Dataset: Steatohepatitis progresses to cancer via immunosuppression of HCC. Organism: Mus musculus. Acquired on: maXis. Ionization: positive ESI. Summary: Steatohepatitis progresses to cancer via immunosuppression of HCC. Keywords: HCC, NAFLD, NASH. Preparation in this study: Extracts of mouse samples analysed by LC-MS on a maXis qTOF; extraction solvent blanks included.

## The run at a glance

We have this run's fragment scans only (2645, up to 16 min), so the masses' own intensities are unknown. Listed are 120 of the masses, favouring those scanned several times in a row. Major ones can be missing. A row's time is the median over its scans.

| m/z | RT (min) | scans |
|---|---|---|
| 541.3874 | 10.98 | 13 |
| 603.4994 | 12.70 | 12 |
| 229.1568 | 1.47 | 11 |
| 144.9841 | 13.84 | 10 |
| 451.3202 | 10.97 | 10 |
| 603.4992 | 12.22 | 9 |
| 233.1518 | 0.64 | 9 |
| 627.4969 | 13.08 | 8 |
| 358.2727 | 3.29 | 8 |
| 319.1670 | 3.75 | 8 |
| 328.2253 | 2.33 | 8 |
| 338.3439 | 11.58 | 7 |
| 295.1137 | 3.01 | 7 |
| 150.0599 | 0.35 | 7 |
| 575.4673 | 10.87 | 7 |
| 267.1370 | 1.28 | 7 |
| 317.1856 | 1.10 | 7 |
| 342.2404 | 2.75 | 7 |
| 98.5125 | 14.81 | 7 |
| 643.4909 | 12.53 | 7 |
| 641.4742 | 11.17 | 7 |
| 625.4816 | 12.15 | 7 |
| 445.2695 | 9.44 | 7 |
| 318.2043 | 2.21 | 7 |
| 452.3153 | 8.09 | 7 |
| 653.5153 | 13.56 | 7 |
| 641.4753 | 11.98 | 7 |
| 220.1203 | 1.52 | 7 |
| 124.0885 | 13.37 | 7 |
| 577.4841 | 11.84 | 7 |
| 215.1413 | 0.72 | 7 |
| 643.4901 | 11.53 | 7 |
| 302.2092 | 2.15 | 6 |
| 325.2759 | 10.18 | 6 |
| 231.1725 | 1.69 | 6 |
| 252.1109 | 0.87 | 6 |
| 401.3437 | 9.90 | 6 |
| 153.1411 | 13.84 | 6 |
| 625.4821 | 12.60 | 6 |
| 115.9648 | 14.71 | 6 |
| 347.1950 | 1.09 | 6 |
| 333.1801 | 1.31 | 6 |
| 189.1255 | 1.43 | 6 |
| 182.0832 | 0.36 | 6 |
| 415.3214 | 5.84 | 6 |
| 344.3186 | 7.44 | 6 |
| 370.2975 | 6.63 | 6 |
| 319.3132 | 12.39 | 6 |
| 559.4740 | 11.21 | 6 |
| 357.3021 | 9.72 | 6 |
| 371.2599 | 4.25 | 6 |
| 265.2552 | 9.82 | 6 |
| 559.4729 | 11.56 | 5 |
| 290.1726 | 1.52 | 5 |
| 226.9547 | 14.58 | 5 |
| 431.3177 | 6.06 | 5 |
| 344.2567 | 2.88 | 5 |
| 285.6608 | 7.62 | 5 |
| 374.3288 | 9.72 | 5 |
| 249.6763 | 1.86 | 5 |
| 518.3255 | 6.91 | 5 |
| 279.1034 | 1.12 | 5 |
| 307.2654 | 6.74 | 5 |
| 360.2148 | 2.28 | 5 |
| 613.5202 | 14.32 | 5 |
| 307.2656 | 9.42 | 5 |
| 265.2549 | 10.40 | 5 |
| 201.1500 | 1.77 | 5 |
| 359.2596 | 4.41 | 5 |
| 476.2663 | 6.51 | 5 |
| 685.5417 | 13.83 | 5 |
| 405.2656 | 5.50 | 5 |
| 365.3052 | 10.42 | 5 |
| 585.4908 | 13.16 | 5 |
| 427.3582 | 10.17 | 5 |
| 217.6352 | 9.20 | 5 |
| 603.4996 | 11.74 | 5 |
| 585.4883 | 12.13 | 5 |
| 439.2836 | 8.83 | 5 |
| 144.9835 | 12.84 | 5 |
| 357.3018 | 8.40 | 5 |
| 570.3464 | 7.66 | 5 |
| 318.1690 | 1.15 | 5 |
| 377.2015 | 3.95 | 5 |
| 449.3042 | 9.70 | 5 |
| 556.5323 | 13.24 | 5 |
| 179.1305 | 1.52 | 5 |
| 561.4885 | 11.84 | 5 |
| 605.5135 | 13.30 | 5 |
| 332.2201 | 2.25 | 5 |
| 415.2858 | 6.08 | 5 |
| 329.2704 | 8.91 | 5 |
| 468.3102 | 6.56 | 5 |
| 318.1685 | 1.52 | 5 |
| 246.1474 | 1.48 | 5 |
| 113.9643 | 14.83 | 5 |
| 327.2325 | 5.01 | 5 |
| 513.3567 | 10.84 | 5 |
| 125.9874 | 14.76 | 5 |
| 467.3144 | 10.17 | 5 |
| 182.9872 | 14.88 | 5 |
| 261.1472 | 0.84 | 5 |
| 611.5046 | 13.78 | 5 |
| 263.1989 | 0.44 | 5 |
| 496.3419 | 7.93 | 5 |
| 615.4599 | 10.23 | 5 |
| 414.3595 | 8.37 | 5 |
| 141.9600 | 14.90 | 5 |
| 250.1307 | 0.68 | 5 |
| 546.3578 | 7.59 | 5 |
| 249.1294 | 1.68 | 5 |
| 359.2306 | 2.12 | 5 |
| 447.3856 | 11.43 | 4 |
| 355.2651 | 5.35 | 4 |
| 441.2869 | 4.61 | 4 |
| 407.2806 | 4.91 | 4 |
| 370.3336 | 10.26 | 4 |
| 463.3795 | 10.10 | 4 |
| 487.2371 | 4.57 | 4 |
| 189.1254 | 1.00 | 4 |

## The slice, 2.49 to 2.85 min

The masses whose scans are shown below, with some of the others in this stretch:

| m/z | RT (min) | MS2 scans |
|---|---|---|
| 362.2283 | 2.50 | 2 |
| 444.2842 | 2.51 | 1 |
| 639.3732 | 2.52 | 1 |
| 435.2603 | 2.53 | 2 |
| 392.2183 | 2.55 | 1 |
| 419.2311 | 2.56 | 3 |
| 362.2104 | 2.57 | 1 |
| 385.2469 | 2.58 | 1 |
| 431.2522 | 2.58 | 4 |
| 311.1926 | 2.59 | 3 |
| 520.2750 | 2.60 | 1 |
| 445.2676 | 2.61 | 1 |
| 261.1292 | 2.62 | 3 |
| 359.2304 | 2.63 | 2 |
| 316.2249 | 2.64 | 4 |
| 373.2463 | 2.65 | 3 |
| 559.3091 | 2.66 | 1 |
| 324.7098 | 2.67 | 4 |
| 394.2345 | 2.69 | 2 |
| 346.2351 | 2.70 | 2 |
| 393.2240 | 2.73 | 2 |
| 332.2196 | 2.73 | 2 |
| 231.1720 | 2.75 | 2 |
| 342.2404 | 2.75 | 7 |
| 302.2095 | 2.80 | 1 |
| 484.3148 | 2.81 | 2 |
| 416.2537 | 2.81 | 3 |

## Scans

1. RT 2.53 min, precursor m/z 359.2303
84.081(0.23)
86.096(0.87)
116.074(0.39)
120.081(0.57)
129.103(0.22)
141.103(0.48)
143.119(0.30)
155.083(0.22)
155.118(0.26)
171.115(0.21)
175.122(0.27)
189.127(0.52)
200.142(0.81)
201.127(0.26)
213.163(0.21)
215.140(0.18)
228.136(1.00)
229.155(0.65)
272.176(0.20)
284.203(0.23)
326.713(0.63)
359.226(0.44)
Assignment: C16H31N4O5+; most likely C16H30N4O5 as [M+H]+. No structure assigned. (p = 0.89).
Annotated peaks:
229.155: C11H21N2O3+
228.136: C10H18N3O3+
215.140: C10H19N2O3+
213.163: C11H21N2O2+
201.127: C9H17N2O3+
171.115: C8H15N2O2+
155.118: C8H15N2O+
155.083: C7H11N2O2+
143.119: C7H15N2O+
141.103: C7H13N2O+
129.103: C6H13N2O+
120.081: C8H10N+
86.096: C5H12N+
84.081: C5H10N+

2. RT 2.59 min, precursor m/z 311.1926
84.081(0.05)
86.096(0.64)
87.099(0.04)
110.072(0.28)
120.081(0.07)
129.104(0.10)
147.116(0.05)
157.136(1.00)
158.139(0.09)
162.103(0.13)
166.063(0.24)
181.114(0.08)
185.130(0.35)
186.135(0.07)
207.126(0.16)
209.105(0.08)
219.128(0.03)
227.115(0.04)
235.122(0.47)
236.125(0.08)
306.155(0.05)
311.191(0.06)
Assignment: By mass alone: 157.136 C8H17N2O+, 129.104 C6H13N2O+, 86.096 C5H12N+, 84.081 C5H10N+. Commonly read as 86.096 (leucine or isoleucine immonium), though other structures fit.

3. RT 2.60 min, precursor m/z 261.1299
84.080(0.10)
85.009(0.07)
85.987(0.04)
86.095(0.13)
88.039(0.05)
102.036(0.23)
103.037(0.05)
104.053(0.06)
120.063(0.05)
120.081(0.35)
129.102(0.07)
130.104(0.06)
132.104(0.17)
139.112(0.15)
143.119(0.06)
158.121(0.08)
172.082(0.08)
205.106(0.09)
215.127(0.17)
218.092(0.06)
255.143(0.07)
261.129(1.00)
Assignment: Tentative composition C11H21N2O3S+. A better scan would help confirm this. (p = 0.69).
Annotated peaks:
261.129: C11H21N2O3S+ precursor
172.082: C8H14NOS+ (C3H7NO2 lost)
143.119: C7H15N2O+
139.112: C9H15O+
132.104: C6H14NO2+
129.102: C6H13N2O+
120.081: C8H10N+
104.053: C4H10NS+
102.036: C4H8NS+
88.039: C3H6NO2+
85.987: C2NO3+
84.080: C5H10N+

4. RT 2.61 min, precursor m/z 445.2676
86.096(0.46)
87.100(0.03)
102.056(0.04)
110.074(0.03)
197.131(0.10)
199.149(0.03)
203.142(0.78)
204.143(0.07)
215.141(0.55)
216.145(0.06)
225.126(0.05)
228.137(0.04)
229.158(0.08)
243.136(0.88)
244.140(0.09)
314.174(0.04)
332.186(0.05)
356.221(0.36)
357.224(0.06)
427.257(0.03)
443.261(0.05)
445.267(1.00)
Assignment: C20H37N4O7+; most likely C20H36N4O7 as [M+H]+. No structure assigned. (p = 0.98).
Annotated peaks:
356.221: C17H30N3O5+ (C3H7NO2 lost)
243.136: C11H19N2O4+
228.137: C10H18N3O3+
225.126: C11H17N2O3+
215.141: C10H19N2O3+
203.142: C9H19N2O3+
197.131: C10H17N2O2+
102.056: C4H8NO2+
86.096: C5H12N+

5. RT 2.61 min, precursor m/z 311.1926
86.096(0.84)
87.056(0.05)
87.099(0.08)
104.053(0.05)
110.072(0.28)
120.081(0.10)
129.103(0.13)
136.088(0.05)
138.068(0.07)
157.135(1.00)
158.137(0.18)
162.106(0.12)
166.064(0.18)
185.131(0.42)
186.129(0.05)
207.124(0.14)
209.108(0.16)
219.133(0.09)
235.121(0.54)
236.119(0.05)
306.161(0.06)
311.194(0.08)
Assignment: By mass alone: 87.056 C3H7N2O+, 86.096 C5H12N+. Commonly read as 86.096 (leucine or isoleucine immonium), though other structures fit.

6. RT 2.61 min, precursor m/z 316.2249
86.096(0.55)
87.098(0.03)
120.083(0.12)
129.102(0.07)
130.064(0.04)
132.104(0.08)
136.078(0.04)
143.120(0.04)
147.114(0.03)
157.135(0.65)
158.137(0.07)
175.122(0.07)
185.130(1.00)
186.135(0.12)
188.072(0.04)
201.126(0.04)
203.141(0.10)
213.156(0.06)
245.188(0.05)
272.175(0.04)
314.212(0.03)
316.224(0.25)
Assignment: C15H30N3O4+; most likely C15H29N3O4 as [M+H]+. No structure assigned. (p = 0.96).
Annotated peaks:
316.224: C15H30N3O4+ precursor
245.188: C12H25N2O3+ (C3H5NO lost)
203.141: C9H19N2O3+
185.130: C9H17N2O2+
157.135: C8H17N2O+
136.078: C8H10NO+
132.104: C6H14NO2+
129.102: C6H13N2O+
120.083: C8H10N+
86.096: C5H12N+
Candidates for C15H29N3O4 [M+H]+, with the chance of each:
Ala-Leu-Leu, CC(C)CC(NC(=O)C(CC(C)C)NC(=O)C(C)N)C(=O)O: 6%
Ala-Ile-Ile, CCC(C)C(NC(=O)C(NC(=O)C(C)N)C(C)CC)C(=O)O: 4%
Ala-Leu-Ile, CCC(C)C(NC(=O)C(CC(C)C)NC(=O)C(C)N)C(=O)O: 3%
Ala-Ile-Leu, CCC(C)C(NC(=O)C(C)N)C(=O)NC(CC(C)C)C(=O)O: 3%
not listed: 84%

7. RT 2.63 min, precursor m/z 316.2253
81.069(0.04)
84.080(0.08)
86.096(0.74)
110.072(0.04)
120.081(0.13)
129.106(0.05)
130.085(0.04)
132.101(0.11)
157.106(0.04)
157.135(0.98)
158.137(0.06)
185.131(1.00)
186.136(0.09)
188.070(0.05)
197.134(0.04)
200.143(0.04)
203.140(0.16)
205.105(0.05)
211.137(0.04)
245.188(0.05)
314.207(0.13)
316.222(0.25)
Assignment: C15H30N3O4+; most likely C15H29N3O4 as [M+H]+. No structure assigned. (p = 0.96).
Annotated peaks:
316.222: C15H30N3O4+ precursor
245.188: C12H25N2O3+ (C3H5NO lost)
203.140: C9H19N2O3+
185.131: C9H17N2O2+
157.135: C8H17N2O+
120.081: C8H10N+
110.072: C5H8N3+
86.096: C5H12N+
84.080: C5H10N+
81.069: C6H9+

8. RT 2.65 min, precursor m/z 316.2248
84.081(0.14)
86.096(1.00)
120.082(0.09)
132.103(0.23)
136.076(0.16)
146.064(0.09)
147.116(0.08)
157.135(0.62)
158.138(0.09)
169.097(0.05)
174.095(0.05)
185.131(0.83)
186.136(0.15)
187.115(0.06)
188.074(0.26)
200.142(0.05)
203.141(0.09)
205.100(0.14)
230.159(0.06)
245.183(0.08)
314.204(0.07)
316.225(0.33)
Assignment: C15H30N3O4+; most likely C15H29N3O4 as [M+H]+. No structure assigned. (p = 0.95).
Annotated peaks:
316.225: C15H30N3O4+ precursor
203.141: C9H19N2O3+
200.142: C9H18N3O2+
185.131: C9H17N2O2+
169.097: C8H13N2O2+
157.135: C8H17N2O+
136.076: C8H10NO+
132.103: C6H14NO2+
120.082: C8H10N+
86.096: C5H12N+
84.081: C5H10N+

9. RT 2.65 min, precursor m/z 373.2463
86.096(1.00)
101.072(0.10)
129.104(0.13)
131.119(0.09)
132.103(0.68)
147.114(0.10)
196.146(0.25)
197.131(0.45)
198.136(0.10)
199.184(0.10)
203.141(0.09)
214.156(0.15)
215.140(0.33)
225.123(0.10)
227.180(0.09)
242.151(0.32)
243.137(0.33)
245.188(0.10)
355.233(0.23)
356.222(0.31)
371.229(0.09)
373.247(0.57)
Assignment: [M+H]+ of C17H32N4O5; a weak lead is Gln-Leu-Ile, CCC(C)C(NC(=O)C(CC(C)C)NC(=O)C(N)CCC(N)=O)C(=O)O or something close to it. (p = 0.51).
Annotated peaks:
373.247: C17H33N4O5+ precursor
356.222: C17H30N3O5+ (NH3 lost)
355.233: C17H31N4O4+ (H2O lost)
245.188: C12H25N2O3+
242.151: C11H20N3O3+
225.123: C11H17N2O3+
215.140: C10H19N2O3+
214.156: C10H20N3O2+
203.141: C9H19N2O3+
199.184: C11H23N2O+
197.131: C10H17N2O2+
196.146: C10H18N3O+
147.114: C6H15N2O2+
132.103: C6H14NO2+
131.119: C6H15N2O+
129.104: C6H13N2O+
101.072: C4H9N2O+
86.096: C5H12N+

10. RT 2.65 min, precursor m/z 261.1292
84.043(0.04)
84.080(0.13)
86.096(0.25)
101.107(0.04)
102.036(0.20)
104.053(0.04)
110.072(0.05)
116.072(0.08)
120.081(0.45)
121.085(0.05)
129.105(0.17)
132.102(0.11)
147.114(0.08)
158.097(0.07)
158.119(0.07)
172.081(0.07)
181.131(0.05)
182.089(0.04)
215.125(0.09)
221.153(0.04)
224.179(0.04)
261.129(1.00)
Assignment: Tentative composition C11H21N2O3S+. (p = 0.57).
Annotated peaks:
261.129: C11H21N2O3S+ precursor
215.125: C10H19N2OS+ (CH2O2 lost)
172.081: C8H14NOS+ (C3H7NO2 lost)
158.119: C8H16NO2+
158.097: C11H12N+
147.114: C6H15N2O2+
132.102: C6H14NO2+
129.105: C6H13N2O+
120.081: C8H10N+
116.072: C5H10NO2+
104.053: C4H10NS+
102.036: C4H8NS+
101.107: C5H13N2+
86.096: C5H12N+
84.080: C5H10N+
84.043: C4H6NO+

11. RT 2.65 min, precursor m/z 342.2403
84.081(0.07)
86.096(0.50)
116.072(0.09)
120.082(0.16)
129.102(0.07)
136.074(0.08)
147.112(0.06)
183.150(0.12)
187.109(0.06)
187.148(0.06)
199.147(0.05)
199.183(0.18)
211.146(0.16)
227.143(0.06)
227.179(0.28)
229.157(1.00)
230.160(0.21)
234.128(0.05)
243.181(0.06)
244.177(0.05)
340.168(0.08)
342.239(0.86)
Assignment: [M+H]+ of C17H31N3O4; probably diprotin A, CCC(C)C(N)C(=O)N1CCCC1C(=O)NC(C(=O)O)C(C)CC or a near isomer. (p = 0.90). Class: Carboxylic acids and derivatives.
Annotated peaks:
342.239: C17H32N3O4+ precursor
229.157: C11H21N2O3+
227.179: C12H23N2O2+
227.143: C16H19O+
211.146: C11H19N2O2+
199.183: C11H23N2O+
199.147: C10H19N2O2+
187.148: C14H19+
187.109: C8H15N2O3+
183.150: C10H19N2O+
147.112: C6H15N2O2+
136.074: C3H10N3O3+
129.102: C6H13N2O+
120.082: C8H10N+
116.072: C5H10NO2+
86.096: C5H12N+
84.081: C5H10N+
Candidates for C17H31N3O4 [M+H]+, with the chance of each:
diprotin A, CCC(C)C(N)C(=O)N1CCCC1C(=O)NC(C(=O)O)C(C)CC: 31%
Leu-Pro-Ile, CCC(C)C(NC(=O)C1CCCN1C(=O)C(N)CC(C)C)C(=O)O: 6%
Ile-Pro-Leu, CCC(C)C(N)C(=O)N1CCCC1C(=O)NC(CC(C)C)C(=O)O: 4%
Leu-Pro-Leu, CC(C)CC(N)C(=O)N1CCCC1C(=O)NC(CC(C)C)C(=O)O: 3%
not listed: 56%

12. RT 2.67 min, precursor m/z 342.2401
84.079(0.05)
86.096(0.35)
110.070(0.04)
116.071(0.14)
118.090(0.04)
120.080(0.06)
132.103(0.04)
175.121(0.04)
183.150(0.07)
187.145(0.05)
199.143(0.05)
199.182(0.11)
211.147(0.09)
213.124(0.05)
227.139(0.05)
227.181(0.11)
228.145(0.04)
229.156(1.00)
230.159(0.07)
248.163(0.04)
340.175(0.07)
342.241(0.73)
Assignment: [M+H]+ of C17H31N3O4; probably diprotin A, CCC(C)C(N)C(=O)N1CCCC1C(=O)NC(C(=O)O)C(C)CC or a near isomer. (p = 0.90). Class: Carboxylic acids and derivatives.
Annotated peaks:
342.241: C17H32N3O4+ precursor
229.156: C11H21N2O3+
227.139: C11H19N2O3+
213.124: C10H17N2O3+
211.147: C11H19N2O2+
199.182: C11H23N2O+
187.145: C9H19N2O2+
183.150: C10H19N2O+
132.103: C6H14NO2+
120.080: C8H10N+
116.071: C5H10NO2+
86.096: C5H12N+
Candidates for C17H31N3O4 [M+H]+, with the chance of each:
diprotin A, CCC(C)C(N)C(=O)N1CCCC1C(=O)NC(C(=O)O)C(C)CC: 31%
Leu-Pro-Ile, CCC(C)C(NC(=O)C1CCCN1C(=O)C(N)CC(C)C)C(=O)O: 6%
Ile-Pro-Leu, CCC(C)C(N)C(=O)N1CCCC1C(=O)NC(CC(C)C)C(=O)O: 4%
Leu-Pro-Leu, CC(C)CC(N)C(=O)N1CCCC1C(=O)NC(CC(C)C)C(=O)O: 3%
not listed: 56%

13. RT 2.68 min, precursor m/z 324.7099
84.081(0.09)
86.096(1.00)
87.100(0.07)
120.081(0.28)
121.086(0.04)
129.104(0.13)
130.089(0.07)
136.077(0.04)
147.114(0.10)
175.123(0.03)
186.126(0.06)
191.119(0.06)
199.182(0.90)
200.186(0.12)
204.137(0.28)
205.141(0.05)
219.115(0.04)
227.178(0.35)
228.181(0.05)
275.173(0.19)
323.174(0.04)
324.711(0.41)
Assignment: By mass alone: 86.096 C5H12N+, 84.081 C5H10N+. Commonly read as 86.096 (leucine or isoleucine immonium), though other structures fit.

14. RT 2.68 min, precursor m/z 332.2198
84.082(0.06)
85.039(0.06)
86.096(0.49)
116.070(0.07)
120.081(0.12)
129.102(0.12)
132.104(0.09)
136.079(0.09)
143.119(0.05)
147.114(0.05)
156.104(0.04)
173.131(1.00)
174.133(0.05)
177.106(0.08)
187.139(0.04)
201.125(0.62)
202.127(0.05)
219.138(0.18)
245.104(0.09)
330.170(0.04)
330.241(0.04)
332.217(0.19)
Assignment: C15H30N3O5+; most likely C15H29N3O5 as [M+H]+. No structure assigned. (p = 0.96). Class: Carboxylic acids and derivatives.
Annotated peaks:
332.217: C15H30N3O5+ precursor
201.125: C9H17N2O3+
173.131: C8H17N2O2+
147.114: C6H15N2O2+
143.119: C7H15N2O+
132.104: C6H14NO2+
129.102: C6H13N2O+
120.081: C8H10N+
116.070: C5H10NO2+
86.096: C5H12N+
85.039: C3H5N2O+
84.082: C5H10N+
Candidates for C15H29N3O5 [M+H]+, with the chance of each:
Ser-Leu-Leu, CC(C)CC(NC(=O)C(CC(C)C)NC(=O)C(N)CO)C(=O)O: 23%
Ser-Leu-Ile, CCC(C)C(NC(=O)C(CC(C)C)NC(=O)C(N)CO)C(=O)O: 9%
Ser-Ile-Leu, CCC(C)C(NC(=O)C(N)CO)C(=O)NC(CC(C)C)C(=O)O: 7%
Ser-Ile-Ile, CCC(C)C(NC(=O)C(NC(=O)C(N)CO)C(C)CC)C(=O)O: 5%
not listed: 56%

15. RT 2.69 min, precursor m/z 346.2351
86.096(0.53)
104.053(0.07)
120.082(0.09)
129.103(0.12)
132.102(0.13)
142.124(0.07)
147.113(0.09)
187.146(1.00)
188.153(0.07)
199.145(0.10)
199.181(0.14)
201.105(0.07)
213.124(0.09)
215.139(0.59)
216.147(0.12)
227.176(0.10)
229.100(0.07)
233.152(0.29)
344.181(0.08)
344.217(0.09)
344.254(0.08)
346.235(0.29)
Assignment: [M+H]+ of C16H31N3O5; a weak lead is Ile-Thr-Leu, CCC(C)C(N)C(=O)NC(C(=O)NC(CC(C)C)C(=O)O)C(C)O or something close to it. (p = 0.50). Class: Polypeptides.
Annotated peaks:
346.235: C16H32N3O5+ precursor
233.152: C10H21N2O4+
227.176: C12H23N2O2+
215.139: C10H19N2O3+
213.124: C10H17N2O3+
199.181: C11H23N2O+
199.145: C10H19N2O2+
187.146: C9H19N2O2+
147.113: C6H15N2O2+
142.124: C8H16NO+
132.102: C6H14NO2+
129.103: C6H13N2O+
120.082: C8H10N+
86.096: C5H12N+

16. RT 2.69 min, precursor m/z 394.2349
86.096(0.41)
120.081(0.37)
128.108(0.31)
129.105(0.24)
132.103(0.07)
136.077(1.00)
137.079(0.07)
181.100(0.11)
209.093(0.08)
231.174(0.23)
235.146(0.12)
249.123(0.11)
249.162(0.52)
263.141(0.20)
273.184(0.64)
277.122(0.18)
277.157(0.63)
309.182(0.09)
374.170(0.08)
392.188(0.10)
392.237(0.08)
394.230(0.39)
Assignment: [M+H]+ of C20H31N3O5; a weak lead is Tyr-Val-Ile, CCC(C)C(NC(=O)C(NC(=O)C(N)Cc1ccc(O)cc1)C(C)C)C(=O)O or something close to it. (p = 0.50).
Annotated peaks:
309.182: C16H25N2O4+ (C4H7NO lost)
277.157: C15H21N2O3+
277.122: C14H17N2O4+
273.184: C13H25N2O4+
263.141: C14H19N2O3+
249.162: C14H21N2O2+
249.123: C13H17N2O3+
235.146: C13H19N2O2+
209.093: C10H13N2O3+
181.100: C9H13N2O2+
136.077: C8H10NO+
132.103: C6H14NO2+
129.105: C6H13N2O+
128.108: C7H14NO+
120.081: C8H10N+
86.096: C5H12N+

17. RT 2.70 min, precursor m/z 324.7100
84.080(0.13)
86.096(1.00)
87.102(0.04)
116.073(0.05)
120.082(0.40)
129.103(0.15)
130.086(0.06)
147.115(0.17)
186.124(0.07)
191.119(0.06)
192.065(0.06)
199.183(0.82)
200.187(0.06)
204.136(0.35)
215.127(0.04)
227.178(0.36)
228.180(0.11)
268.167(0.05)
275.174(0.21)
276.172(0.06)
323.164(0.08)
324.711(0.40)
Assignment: By mass alone: 120.082 C8H10N+, 116.073 C5H10NO2+, 86.096 C5H12N+, 84.080 C5H10N+. Commonly read as 120.082 (phenylalanine immonium), 86.096 (leucine or isoleucine immonium), though other structures fit.

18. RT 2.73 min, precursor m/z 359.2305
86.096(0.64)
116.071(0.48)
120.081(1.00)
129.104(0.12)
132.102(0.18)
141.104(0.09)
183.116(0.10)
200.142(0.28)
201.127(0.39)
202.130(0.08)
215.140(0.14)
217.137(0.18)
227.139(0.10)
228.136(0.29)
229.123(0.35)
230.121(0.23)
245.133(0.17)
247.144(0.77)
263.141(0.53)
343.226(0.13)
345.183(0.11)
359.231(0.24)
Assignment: Tentative composition C16H31N4O5+. (p = 0.59).
Annotated peaks:
359.231: C16H31N4O5+ precursor
263.141: C14H19N2O3+
230.121: C14H16NO2+
228.136: C10H18N3O3+
215.140: C10H19N2O3+
201.127: C14H17O+
183.116: C9H15N2O2+
141.104: C7H13N2O+
132.102: C6H14NO2+
129.104: C6H13N2O+
120.081: C8H10N+
116.071: C5H10NO2+
86.096: C5H12N+

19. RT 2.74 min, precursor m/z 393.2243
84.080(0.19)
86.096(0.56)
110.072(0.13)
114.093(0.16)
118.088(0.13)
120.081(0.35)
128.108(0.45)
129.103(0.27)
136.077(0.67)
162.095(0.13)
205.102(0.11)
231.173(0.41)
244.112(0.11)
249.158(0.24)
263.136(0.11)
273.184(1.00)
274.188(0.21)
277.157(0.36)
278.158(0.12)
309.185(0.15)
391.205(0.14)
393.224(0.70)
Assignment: Losses from the precursor: C6H10O5 to 231.173. By mass alone: 118.088 C5H12NO2+, 114.093 C6H12NO+, 86.096 C5H12N+, 84.080 C5H10N+. Commonly read as 86.096 (leucine or isoleucine immonium), 84.080 (lysine or pipecolate immonium), though other structures fit. Tentative formulas, best first: C17H33N2O8+ 0.16.

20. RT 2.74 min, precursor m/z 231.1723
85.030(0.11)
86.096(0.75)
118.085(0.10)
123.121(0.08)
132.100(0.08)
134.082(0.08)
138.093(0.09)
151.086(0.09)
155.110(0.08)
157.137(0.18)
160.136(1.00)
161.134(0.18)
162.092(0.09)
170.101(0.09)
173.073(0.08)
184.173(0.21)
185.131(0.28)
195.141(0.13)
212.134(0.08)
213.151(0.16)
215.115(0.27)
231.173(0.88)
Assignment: C11H23N2O3+; most likely C11H22N2O3 as [M+H]+. No structure assigned. (p = 0.84). Class: Carboxylic acids and derivatives.
Annotated peaks:
231.173: C11H23N2O3+ precursor
185.131: C9H17N2O2+ (C2H6O lost)
160.136: C8H18NO2+ (C3H5NO lost)
138.093: C8H12NO+
134.082: C5H12NO3+ (C6H11N lost)
86.096: C5H12N+
85.030: C4H5O2+
Candidates for C11H22N2O3 [M+H]+, with the chance of each:
ethyl 2-[[(2S)-2-aminopropanoyl]amino]-3-methylpentanoate, CCOC(=O)C(NC(=O)C(C)N)C(C)CC: 10%
not listed: 90%

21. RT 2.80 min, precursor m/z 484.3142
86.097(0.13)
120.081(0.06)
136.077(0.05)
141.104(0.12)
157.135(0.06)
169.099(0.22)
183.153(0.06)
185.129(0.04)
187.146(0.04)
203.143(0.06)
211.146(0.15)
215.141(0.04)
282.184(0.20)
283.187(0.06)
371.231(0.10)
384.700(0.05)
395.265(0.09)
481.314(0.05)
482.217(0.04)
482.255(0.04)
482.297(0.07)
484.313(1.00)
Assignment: C23H42N5O6+; most likely C23H41N5O6 as [M+H]+. No structure assigned. (p = 0.93). Class: Polypeptides.
Annotated peaks:
484.313: C23H42N5O6+ precursor
395.265: C20H35N4O4+ (C3H7NO2 lost)
371.231: C17H31N4O5+
282.184: C14H24N3O3+
215.141: C10H19N2O3+
211.146: C11H19N2O2+
187.146: C9H19N2O2+
185.129: C9H17N2O2+
169.099: C8H13N2O2+
157.135: C8H17N2O+
141.104: C7H13N2O+
136.077: C8H10NO+
120.081: C8H10N+
86.097: C5H12N+

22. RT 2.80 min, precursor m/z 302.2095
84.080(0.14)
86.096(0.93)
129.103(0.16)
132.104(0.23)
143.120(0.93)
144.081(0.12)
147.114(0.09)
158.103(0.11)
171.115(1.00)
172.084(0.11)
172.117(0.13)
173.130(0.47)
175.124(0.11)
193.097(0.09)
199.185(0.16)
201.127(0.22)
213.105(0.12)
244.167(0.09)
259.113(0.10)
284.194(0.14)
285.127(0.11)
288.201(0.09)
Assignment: C14H28N3O4+; most likely C14H27N3O4 as [M+H]+. No structure assigned. (p = 0.95).
Annotated peaks:
244.167: C11H22N3O3+ (C3H6O lost)
175.124: C11H15N2+
173.130: C8H17N2O2+
171.115: C8H15N2O2+
147.114: C6H15N2O2+
144.081: C10H10N+
143.120: C7H15N2O+
132.104: C6H14NO2+
129.103: C6H13N2O+
86.096: C5H12N+
84.080: C5H10N+

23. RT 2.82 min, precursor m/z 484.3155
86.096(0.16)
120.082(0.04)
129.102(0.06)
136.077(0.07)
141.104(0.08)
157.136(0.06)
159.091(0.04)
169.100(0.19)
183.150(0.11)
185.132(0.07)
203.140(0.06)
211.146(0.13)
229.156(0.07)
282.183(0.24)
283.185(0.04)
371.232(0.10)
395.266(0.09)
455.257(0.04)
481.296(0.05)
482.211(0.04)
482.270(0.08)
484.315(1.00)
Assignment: C23H42N5O6+; most likely C23H41N5O6 as [M+H]+. No structure assigned. (p = 0.93). Class: Polypeptides.
Annotated peaks:
484.315: C23H42N5O6+ precursor
395.266: C20H35N4O4+ (C3H7NO2 lost)
282.183: C14H24N3O3+
229.156: C11H21N2O3+
211.146: C11H19N2O2+
203.140: C9H19N2O3+
185.132: C14H17+
183.150: C10H19N2O+
157.136: C8H17N2O+
141.104: C7H13N2O+
136.077: C8H10NO+
129.102: C6H13N2O+
120.082: C8H10N+
86.096: C5H12N+

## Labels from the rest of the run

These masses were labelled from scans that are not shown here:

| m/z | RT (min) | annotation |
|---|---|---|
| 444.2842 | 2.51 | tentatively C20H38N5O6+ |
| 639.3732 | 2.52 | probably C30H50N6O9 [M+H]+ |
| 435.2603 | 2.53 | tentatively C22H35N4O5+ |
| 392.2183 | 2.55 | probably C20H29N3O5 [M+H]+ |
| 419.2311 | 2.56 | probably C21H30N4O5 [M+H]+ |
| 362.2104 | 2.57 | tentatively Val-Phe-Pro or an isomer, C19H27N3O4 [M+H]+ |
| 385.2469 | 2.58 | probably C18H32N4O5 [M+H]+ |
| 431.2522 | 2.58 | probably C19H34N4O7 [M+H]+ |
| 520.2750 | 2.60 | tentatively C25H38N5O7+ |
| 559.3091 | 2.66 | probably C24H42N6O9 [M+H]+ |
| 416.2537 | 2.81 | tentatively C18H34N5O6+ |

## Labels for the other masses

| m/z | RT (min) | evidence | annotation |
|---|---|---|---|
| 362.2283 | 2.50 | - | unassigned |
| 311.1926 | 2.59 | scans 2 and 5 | unassigned |
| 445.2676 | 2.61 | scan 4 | probably C20H36N4O7 [M+H]+ |
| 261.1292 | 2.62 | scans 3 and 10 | tentatively C11H21N2O3S+ |
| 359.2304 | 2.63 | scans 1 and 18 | probably C16H30N4O5 [M+H]+ |
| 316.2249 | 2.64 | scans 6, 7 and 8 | probably C15H29N3O4 [M+H]+ |
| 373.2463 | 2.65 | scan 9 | tentatively Gln-Leu-Ile or an isomer, C17H32N4O5 [M+H]+ |
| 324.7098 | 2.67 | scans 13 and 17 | unassigned |
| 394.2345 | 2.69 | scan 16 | tentatively Tyr-Val-Ile or an isomer, C20H31N3O5 [M+H]+ |
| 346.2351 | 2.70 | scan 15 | tentatively Ile-Thr-Leu or an isomer, C16H31N3O5 [M+H]+ |
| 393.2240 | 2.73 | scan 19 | unassigned |
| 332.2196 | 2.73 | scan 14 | probably C15H29N3O5 [M+H]+ |
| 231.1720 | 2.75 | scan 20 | probably C11H22N2O3 [M+H]+ |
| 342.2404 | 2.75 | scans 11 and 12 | likely diprotin A or an isomer, C17H31N3O4 [M+H]+ |
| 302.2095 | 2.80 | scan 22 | probably C14H27N3O4 [M+H]+ |
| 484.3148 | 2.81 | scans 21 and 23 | probably C23H41N5O6 [M+H]+ |